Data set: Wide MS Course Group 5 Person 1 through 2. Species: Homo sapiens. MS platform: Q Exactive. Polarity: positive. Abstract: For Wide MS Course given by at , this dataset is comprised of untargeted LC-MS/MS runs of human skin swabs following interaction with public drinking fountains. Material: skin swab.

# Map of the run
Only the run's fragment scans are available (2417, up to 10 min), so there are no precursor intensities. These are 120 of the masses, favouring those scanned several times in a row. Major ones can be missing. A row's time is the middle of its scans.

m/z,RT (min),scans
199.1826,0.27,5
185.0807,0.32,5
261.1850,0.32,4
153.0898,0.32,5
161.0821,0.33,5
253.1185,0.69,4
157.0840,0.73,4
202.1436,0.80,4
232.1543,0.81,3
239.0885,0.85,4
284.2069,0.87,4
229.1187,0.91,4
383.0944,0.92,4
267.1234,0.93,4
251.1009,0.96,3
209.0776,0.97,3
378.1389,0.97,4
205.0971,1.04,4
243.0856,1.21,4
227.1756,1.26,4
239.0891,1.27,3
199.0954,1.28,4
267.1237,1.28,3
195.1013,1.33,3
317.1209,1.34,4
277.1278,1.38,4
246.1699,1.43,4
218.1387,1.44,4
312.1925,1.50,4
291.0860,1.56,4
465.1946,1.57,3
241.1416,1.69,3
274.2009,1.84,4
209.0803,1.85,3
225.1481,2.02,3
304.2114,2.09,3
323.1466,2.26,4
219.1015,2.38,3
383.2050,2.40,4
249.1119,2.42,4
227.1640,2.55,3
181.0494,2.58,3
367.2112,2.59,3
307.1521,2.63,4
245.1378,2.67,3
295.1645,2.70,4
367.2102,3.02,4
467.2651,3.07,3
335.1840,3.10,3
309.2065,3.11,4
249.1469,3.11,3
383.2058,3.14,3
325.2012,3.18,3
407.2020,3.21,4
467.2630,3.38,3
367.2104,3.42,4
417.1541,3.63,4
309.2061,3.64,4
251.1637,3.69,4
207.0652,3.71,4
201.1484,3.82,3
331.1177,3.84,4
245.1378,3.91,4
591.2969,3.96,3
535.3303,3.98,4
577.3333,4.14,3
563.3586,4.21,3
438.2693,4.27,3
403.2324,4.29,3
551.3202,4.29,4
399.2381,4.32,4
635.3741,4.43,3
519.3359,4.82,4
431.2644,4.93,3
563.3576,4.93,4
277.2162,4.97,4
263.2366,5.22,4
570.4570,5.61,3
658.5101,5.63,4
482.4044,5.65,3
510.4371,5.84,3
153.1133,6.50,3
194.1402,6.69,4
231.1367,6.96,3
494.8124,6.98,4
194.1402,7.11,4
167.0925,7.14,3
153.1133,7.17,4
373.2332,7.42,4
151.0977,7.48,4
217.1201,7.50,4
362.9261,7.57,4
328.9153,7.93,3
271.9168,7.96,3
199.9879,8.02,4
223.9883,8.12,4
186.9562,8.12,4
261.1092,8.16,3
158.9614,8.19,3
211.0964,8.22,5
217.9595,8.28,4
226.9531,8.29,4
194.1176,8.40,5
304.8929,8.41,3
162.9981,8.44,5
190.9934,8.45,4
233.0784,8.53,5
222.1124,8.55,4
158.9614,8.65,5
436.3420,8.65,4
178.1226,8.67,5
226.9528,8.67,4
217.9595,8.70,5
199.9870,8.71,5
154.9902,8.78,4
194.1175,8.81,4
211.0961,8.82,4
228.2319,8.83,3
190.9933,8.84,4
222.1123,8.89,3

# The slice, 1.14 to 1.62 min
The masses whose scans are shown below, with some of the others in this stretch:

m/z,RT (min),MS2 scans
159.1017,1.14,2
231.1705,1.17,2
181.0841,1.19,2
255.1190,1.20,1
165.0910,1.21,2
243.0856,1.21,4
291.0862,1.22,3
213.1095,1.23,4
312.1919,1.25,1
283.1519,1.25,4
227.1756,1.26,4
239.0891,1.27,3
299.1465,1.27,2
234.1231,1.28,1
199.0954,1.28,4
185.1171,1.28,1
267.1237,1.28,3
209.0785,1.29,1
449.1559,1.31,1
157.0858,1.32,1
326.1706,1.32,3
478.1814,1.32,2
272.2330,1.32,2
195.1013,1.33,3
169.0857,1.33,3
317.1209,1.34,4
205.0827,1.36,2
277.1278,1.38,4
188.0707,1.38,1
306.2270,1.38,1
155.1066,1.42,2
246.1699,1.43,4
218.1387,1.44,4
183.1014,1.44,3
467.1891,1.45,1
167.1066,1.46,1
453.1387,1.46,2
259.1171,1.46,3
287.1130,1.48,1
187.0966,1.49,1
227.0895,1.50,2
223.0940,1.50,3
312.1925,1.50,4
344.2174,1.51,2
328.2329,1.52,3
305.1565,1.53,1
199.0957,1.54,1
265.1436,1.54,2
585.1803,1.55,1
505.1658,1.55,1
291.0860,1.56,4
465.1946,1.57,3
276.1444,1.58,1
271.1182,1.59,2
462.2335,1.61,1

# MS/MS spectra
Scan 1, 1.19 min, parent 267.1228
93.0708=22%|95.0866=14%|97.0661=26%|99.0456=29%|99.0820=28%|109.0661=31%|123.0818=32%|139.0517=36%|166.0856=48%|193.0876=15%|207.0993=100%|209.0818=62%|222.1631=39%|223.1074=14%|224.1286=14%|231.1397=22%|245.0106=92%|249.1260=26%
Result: By mass alone: 93.0708 C7H9+.

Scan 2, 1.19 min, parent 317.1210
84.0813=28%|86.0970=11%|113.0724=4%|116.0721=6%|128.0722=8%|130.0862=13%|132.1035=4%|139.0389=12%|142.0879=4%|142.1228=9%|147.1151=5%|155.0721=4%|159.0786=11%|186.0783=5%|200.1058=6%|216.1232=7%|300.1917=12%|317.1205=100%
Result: By mass alone: 86.0970 C5H12N+, 84.0813 C5H10N+.

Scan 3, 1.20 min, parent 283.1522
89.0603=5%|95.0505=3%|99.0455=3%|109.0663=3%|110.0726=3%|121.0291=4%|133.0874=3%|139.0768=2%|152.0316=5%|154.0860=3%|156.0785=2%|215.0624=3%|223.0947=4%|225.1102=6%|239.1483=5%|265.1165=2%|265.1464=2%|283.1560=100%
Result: By mass alone: 89.0603 C4H9O2+.

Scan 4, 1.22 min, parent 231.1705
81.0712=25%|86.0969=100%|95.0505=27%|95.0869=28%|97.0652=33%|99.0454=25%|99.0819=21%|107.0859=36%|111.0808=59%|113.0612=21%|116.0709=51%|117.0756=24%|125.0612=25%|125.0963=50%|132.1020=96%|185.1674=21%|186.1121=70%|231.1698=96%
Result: C11H23N2O3+; most likely C11H22N2O3 as [M+H]+. No structure assigned. (p = 0.94).
Assigned peaks:
  231.1698 = precursor
  186.1121 = C9H16NO3+ (loss of C2H7N)
  132.1020 = C6H14NO2+ (loss of C5H9NO)
  116.0709 = C5H10NO2+
  111.0808 = C7H11O+
  107.0859 = C8H11+
  97.0652 = C6H9O+
  86.0969 = C5H12N+

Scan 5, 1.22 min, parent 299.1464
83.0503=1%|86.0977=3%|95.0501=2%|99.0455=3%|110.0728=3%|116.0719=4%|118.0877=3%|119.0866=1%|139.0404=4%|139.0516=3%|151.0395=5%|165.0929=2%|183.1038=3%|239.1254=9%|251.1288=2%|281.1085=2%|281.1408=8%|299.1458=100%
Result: Tentative composition C11H19N6O4+. A better scan would help confirm this.

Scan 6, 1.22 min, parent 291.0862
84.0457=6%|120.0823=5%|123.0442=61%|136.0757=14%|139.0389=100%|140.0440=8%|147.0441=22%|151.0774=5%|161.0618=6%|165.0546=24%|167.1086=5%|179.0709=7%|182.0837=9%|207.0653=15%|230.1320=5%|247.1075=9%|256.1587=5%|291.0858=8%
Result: [M+H]+ of C15H14O6; best candidate, uncertain: epicatechin, Oc1cc(O)c2c(c1)OC(c1ccc(O)c(O)c1)C(O)C2. (p = 0.60).
Candidates for C15H14O6 [M+H]+, with the chance of each:
  0.60 epicatechin, Oc1cc(O)c2c(c1)OC(c1ccc(O)c(O)c1)C(O)C2
  0.03 Oc1cc(O)c(CC2OC2c2ccc(O)c(O)c2)c(O)c1
  0.03 2-(2,3-dihydroxyphenyl)-3,4-dihydro-2H-chromene-3,5,7-triol, Oc1cc(O)c2c(c1)OC(c1cccc(O)c1O)C(O)C2
  0.34 other
Assigned peaks:
  291.0858 = precursor
  207.0653 = C11H11O4+ (loss of C4H4O2)
  179.0709 = C10H11O3+
  165.0546 = C9H9O3+
  147.0441 = C9H7O2+
  139.0389 = C7H7O3+
  123.0442 = C7H7O2+

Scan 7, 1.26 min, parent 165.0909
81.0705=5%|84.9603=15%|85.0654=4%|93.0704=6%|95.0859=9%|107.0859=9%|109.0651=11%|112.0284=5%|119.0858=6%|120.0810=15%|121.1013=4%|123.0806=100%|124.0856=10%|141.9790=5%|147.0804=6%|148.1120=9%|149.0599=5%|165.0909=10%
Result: Candidate ion formulas, none certain: C10H13O2+ 0.79. Assuming C10H13O2+: fragments: 149.0599 C9H9O2+, 147.0804 C10H11O+, 121.1013 C9H13+, 119.0858 C9H11+, 109.0651 C7H9O+, 107.0859 C8H11+, 95.0859 C7H11+, 93.0704 C7H9+, 81.0705 C6H9+.

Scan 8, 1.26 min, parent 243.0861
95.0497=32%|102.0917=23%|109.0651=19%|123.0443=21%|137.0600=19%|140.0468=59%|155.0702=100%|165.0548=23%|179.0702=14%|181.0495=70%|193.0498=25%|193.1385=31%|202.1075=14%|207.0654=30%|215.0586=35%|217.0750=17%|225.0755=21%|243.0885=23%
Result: [M+H]+ of C11H14O6; best candidate, uncertain: 2,3-dihydroxy-1-(4-hydroxy-3,5-dimethoxyphenyl)propan-1-one, COc1cc(C(=O)C(O)CO)cc(OC)c1O. (p = 0.58).
Candidates for C11H14O6 [M+H]+, with the chance of each:
  0.58 2,3-dihydroxy-1-(4-hydroxy-3,5-dimethoxyphenyl)propan-1-one, COc1cc(C(=O)C(O)CO)cc(OC)c1O
  0.04 methyl 2-hydroxy-2-(4-hydroxy-3,5-dimethoxyphenyl)acetate, COC(=O)C(O)c1cc(OC)c(O)c(OC)c1
  0.03 syringylglycerol, COc1cc(C(=O)OCCO)cc(OC)c1O
  0.35 other
Assigned peaks:
  243.0885 = precursor
  225.0755 = C11H13O5+ (loss of H2O)
  207.0654 = C11H11O4+ (loss of 2 H2O)
  193.0498 = C10H9O4+
  181.0495 = C9H9O4+ (loss of C2H6O2)
  179.0702 = C10H11O3+ (loss of CH2O2 + H2O)
  165.0548 = C9H9O3+ (loss of C2H6O3)
  155.0702 = C8H11O3+ (loss of C3H4O3)
  140.0468 = C7H8O3+•
  137.0600 = C8H9O2+
  123.0443 = C7H7O2+
  109.0651 = C7H9O+
  95.0497 = C6H7O+

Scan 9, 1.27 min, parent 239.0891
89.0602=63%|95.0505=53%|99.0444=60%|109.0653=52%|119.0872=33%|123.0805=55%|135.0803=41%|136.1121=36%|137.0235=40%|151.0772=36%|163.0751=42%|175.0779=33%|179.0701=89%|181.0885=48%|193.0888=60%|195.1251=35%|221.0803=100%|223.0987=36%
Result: Tentative composition C12H15O5+.

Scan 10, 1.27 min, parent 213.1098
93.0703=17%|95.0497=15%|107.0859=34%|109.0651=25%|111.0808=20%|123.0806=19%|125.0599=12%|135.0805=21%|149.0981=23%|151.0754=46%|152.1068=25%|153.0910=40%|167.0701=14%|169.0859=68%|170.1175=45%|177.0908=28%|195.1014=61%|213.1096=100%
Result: Tentative composition C9H18NaO4+. The call may need more than this one scan.

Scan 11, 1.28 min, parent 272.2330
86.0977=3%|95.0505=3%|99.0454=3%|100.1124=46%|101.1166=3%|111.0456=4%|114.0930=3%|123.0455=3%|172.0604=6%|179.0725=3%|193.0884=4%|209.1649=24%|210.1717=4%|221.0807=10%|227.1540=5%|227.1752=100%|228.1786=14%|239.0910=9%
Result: Mass differences fit C2H7N to 227.1752. By mass alone: 100.1124 C6H14N+. Candidate ion formulas, none certain: C14H30N3O2+ 0.15.

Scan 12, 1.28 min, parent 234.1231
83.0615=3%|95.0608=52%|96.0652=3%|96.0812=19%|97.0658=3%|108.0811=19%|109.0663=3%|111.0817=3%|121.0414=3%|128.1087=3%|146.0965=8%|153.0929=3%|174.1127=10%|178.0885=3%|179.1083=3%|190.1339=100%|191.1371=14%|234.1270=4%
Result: Tentative composition C12H16N3O2+. (p = 0.65).
Candidates for C12H15N3O2 [M+H]+, with the chance of each:
  0.41 Cc1ccc(C)n1C(Cc1cnc[nH]1)C(=O)O
  0.09 Cc1cc(C(=O)O)c(C)n1CCc1cnc[nH]1
  0.50 other
Assigned peaks:
  190.1339 = C11H16N3+ (loss of CO2)
  146.0965 = C10H12N+ (loss of C2H4N2O2)
  108.0811 = C7H10N+
  96.0812 = C6H10N+
  95.0608 = C5H7N2+

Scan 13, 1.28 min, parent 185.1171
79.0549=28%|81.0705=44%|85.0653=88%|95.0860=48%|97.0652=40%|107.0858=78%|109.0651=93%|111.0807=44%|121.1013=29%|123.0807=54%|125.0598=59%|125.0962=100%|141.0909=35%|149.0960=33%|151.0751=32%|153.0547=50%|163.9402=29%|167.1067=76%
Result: The ion is C10H17O3+. (p = 0.99).
Assigned peaks:
  167.1067 = C10H15O2+ (loss of H2O)
  151.0751 = C9H11O2+
  149.0960 = C10H13O+ (loss of 2 H2O)
  141.0909 = C8H13O2+ (loss of C2H4O)
  125.0598 = C7H9O2+ (loss of C3H8O)
  121.1013 = C9H13+ (loss of CH2O2 + H2O)
  111.0807 = C7H11O+ (loss of C3H6O2)
  109.0651 = C7H9O+ (loss of C3H8O2)
  107.0858 = C8H11+ (loss of C2H6O3)
  97.0652 = C6H9O+ (loss of C4H8O2)
  95.0860 = C7H11+ (loss of C3H6O3)
  85.0653 = C5H9O+
  81.0705 = C6H9+
  79.0549 = C6H7+

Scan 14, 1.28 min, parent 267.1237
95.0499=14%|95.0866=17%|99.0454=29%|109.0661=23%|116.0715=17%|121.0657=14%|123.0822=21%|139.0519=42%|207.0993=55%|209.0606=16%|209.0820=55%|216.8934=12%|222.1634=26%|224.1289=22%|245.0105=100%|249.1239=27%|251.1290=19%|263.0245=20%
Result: Mass differences fit C6H10O4 to 121.0657. By mass alone: 121.0657 C8H9O+, 116.0715 C5H10NO2+, 95.0499 C6H7O+.

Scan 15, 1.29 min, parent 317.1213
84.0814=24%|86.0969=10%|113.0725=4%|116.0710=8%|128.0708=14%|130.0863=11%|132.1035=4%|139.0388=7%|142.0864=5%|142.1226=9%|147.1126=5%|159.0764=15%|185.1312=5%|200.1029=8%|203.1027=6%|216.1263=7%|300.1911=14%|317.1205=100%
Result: By mass alone: 159.0764 C6H11N2O3+, 147.1126 C6H15N2O2+, 116.0710 C5H10NO2+, 86.0969 C5H12N+, 84.0814 C5H10N+.

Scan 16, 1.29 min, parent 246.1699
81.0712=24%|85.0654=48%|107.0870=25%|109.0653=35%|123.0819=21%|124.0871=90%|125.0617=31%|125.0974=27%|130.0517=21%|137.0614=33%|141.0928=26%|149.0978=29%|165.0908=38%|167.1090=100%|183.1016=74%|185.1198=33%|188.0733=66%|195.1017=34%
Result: Tentative composition C12H24NO4+.

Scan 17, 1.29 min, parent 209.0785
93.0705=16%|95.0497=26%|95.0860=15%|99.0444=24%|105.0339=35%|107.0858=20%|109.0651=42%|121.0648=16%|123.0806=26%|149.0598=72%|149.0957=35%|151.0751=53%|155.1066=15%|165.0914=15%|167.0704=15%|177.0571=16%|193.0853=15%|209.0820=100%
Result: By mass alone: 109.0651 C7H9O+, 107.0858 C8H11+, 99.0444 C5H7O2+, 95.0860 C7H11+, 95.0497 C6H7O+, 93.0705 C7H9+.

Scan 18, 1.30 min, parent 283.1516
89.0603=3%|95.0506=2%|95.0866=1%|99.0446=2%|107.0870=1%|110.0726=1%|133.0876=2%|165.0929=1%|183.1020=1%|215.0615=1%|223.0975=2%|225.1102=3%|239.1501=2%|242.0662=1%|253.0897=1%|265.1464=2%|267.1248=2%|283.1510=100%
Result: Tentative composition C13H24NaO5+. A better scan would help confirm this.

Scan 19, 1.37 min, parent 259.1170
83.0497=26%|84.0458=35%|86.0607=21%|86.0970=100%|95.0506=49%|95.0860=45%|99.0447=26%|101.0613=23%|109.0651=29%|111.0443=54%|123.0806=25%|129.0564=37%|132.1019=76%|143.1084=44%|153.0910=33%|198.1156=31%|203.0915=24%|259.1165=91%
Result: By mass alone: 111.0443 C6H7O2+, 109.0651 C7H9O+, 99.0447 C5H7O2+, 95.0860 C7H11+, 86.0970 C5H12N+, 86.0607 C4H8NO+, 83.0497 C5H7O+.

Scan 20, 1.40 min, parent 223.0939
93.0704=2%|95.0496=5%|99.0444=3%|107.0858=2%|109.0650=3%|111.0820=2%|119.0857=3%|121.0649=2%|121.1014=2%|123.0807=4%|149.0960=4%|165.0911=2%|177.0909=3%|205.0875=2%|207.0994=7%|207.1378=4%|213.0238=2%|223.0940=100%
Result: Tentative composition C10H16NaO4+. (p = 0.69).
Assigned peaks:
  223.0940 = precursor
  165.0911 = C10H13O2+
  149.0960 = C10H13O+
  121.1014 = C9H13+
  121.0649 = C8H9O+
  119.0857 = C9H11+
  109.0650 = C7H9O+
  107.0858 = C8H11+
  99.0444 = C5H7O2+
  95.0496 = C6H7O+
  93.0704 = C7H9+

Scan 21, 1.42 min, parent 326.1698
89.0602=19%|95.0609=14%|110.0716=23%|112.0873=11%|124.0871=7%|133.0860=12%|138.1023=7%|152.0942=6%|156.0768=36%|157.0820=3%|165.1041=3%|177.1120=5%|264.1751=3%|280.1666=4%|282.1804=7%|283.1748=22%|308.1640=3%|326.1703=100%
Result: C15H24N3O5+; most likely C15H23N3O5 as [M+H]+. No structure assigned. (p = 0.93).
Candidates for C15H23N3O5 [M+H]+, with the chance of each:
  0.15 O=C(O)CCCCCCCC(=O)NC(Cc1cnc[nH]1)C(=O)O (in silico)
  0.85 other
Assigned peaks:
  326.1703 = precursor
  282.1804 = C14H24N3O3+ (loss of CO2)
  280.1666 = C14H22N3O3+ (loss of CH2O2)
  177.1120 = C8H17O4+
  156.0768 = C6H10N3O2+
  152.0942 = C8H12N2O+•
  138.1023 = C7H12N3+
  133.0860 = C6H13O3+
  124.0871 = C6H10N3+
  112.0873 = C5H10N3+
  110.0716 = C5H8N3+
  95.0609 = C5H7N2+
  89.0602 = C4H9O2+

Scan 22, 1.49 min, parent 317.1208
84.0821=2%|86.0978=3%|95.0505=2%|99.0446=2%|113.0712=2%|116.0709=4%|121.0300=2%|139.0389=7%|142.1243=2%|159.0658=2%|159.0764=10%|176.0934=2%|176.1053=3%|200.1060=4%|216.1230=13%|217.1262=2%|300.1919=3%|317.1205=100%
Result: By mass alone: 159.0764 C6H11N2O3+, 116.0709 C5H10NO2+, 113.0712 C5H9N2O+, 99.0446 C5H7O2+.

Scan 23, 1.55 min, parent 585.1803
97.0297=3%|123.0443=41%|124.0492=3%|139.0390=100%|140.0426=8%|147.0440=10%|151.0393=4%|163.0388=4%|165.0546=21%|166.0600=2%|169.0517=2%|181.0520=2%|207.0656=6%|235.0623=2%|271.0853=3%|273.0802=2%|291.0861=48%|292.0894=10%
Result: The ion is C26H33O15+. (p = 1.00).
Assigned peaks:
  291.0861 = C15H15O6+
  207.0656 = C11H11O4+
  165.0546 = C9H9O3+
  151.0393 = C8H7O3+
  147.0440 = C9H7O2+
  139.0390 = C7H7O3+
  123.0443 = C7H7O2+

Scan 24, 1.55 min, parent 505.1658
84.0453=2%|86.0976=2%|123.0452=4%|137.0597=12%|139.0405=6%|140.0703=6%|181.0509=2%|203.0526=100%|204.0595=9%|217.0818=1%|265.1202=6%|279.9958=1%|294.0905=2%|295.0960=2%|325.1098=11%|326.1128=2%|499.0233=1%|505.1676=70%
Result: [M+Na]+ of C23H30O11. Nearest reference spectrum Hovetrichoside A, COc1cc(C(CO)C(OC2OC(CO)C(O)C(O)C2O)c2ccc(O)c(OC)c2)ccc1O; the fit is partial, so an isomer is as likely.
Assigned peaks:
  505.1676 = precursor
  325.1098 = C10H22NaO10+
  295.0960 = C16H16NaO4+
  203.0526 = C6H12NaO6+
  137.0597 = C8H9O2+

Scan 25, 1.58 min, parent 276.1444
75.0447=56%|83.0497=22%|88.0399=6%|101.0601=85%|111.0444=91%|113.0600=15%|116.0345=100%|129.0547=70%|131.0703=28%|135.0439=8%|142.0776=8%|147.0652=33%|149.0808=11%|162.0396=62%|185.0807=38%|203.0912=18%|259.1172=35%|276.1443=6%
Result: The ion is C12H22NO6+. (p = 0.94).
Assigned peaks:
  276.1443 = precursor
  259.1172 = C12H19O6+ (loss of NH3)
  203.0912 = C9H15O5+ (loss of C3H7NO)
  185.0807 = C9H13O4+ (loss of C3H9NO2)
  162.0396 = C5H8NO5+
  149.0808 = C6H13O4+
  147.0652 = C6H11O4+
  135.0439 = C8H7O2+
  131.0703 = C6H11O3+
  129.0547 = C6H9O3+
  116.0345 = C4H6NO3+
  113.0600 = C6H9O2+
  111.0444 = C6H7O2+
  101.0601 = C5H9O2+
  88.0399 = C3H6NO2+
  83.0497 = C5H7O+
  75.0447 = C3H7O2+

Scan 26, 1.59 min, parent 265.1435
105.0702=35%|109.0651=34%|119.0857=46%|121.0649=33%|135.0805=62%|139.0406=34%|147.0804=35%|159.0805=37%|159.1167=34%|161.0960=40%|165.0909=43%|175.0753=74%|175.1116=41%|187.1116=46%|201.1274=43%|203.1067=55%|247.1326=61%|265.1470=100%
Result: Level 4: C15H21O4+.
Assigned peaks:
  247.1326 = C15H19O3+ (loss of H2O)
  203.1067 = C13H15O2+ (loss of C2H6O2)
  201.1274 = C14H17O+ (loss of CH2O2 + H2O)
  187.1116 = C13H15O+ (loss of C2H6O3)
  175.1116 = C12H15O+ (loss of C3H6O3)
  175.0753 = C11H11O2+ (loss of C4H10O2)
  165.0909 = C10H13O2+
  161.0960 = C11H13O+
  159.1167 = C12H15+
  159.0805 = C11H11O+
  147.0804 = C10H11O+
  135.0805 = C9H11O+
  121.0649 = C8H9O+
  119.0857 = C9H11+
  109.0651 = C7H9O+
  105.0702 = C8H9+

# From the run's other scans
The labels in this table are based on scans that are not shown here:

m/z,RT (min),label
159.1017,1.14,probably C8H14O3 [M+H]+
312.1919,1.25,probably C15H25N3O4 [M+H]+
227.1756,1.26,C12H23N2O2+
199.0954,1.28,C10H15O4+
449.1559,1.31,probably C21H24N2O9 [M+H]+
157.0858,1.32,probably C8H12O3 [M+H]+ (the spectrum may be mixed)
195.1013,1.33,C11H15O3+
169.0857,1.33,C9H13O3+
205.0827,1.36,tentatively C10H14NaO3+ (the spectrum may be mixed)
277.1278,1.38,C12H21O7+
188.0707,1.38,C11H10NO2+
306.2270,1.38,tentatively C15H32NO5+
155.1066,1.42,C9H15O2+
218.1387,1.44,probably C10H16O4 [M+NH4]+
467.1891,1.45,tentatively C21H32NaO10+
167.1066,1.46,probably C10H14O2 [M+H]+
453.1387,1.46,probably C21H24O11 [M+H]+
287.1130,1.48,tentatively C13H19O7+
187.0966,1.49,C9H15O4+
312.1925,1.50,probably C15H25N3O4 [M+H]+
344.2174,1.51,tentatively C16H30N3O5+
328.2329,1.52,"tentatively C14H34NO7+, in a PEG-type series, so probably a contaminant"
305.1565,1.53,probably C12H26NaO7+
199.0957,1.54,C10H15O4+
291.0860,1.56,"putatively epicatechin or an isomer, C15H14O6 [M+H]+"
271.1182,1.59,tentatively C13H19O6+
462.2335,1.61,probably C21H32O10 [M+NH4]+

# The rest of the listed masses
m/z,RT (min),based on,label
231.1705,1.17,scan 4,probably C11H22N2O3 [M+H]+
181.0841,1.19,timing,probably [M+Na]+ of the molecule that gives 159.1017 (C8H14O3)
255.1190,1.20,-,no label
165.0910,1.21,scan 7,no label
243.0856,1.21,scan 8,"tentatively 2,3-dihydroxy-1-(4-hydroxy-3,5-dimethoxyphenyl)propan-1-one, C11H14O6 [M+H]+"
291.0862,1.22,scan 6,"tentatively epicatechin, C15H14O6 [M+H]+"
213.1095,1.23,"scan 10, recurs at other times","tentatively C9H18NaO4+ (perhaps background, or a peak's tail)"
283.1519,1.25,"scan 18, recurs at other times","tentatively C13H24NaO5+ (perhaps background, or a peak's tail)"
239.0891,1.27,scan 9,tentatively C12H15O5+
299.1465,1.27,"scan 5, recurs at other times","tentatively C11H19N6O4+ (perhaps background, or a peak's tail)"
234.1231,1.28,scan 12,tentatively C12H16N3O2+
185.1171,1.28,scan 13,C10H17O3+
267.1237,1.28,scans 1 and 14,no label
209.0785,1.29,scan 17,no label
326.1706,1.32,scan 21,probably C15H23N3O5 [M+H]+
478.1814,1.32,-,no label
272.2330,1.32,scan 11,no label
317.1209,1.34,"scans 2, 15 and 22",no label
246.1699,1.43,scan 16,tentatively C12H24NO4+
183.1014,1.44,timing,probably [M+H-H2O]+ of the molecule that gives 218.1387 (C10H16O4)
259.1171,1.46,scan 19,no label
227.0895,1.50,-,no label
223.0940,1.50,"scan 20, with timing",probably [M+Na]+ of the molecule that gives 218.1387 (C10H16O4)
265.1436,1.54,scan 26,C15H21O4+
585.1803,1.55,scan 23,C26H33O15+
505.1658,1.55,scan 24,"tentatively Hovetrichoside A or an isomer, C23H30O11 [M+Na]+"
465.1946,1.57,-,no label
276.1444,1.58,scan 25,C12H22NO6+

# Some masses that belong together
- At 1.14 min, 2 masses probably come from one molecule, C8H14O3: 159.1017 [M+H]+ and 181.0841 [M+Na]+.
- At 1.44 min, 3 masses probably come from one molecule, C10H16O4: 218.1387 [M+NH4]+, 223.0940 [M+Na]+ and 183.1014 [M+H-H2O]+.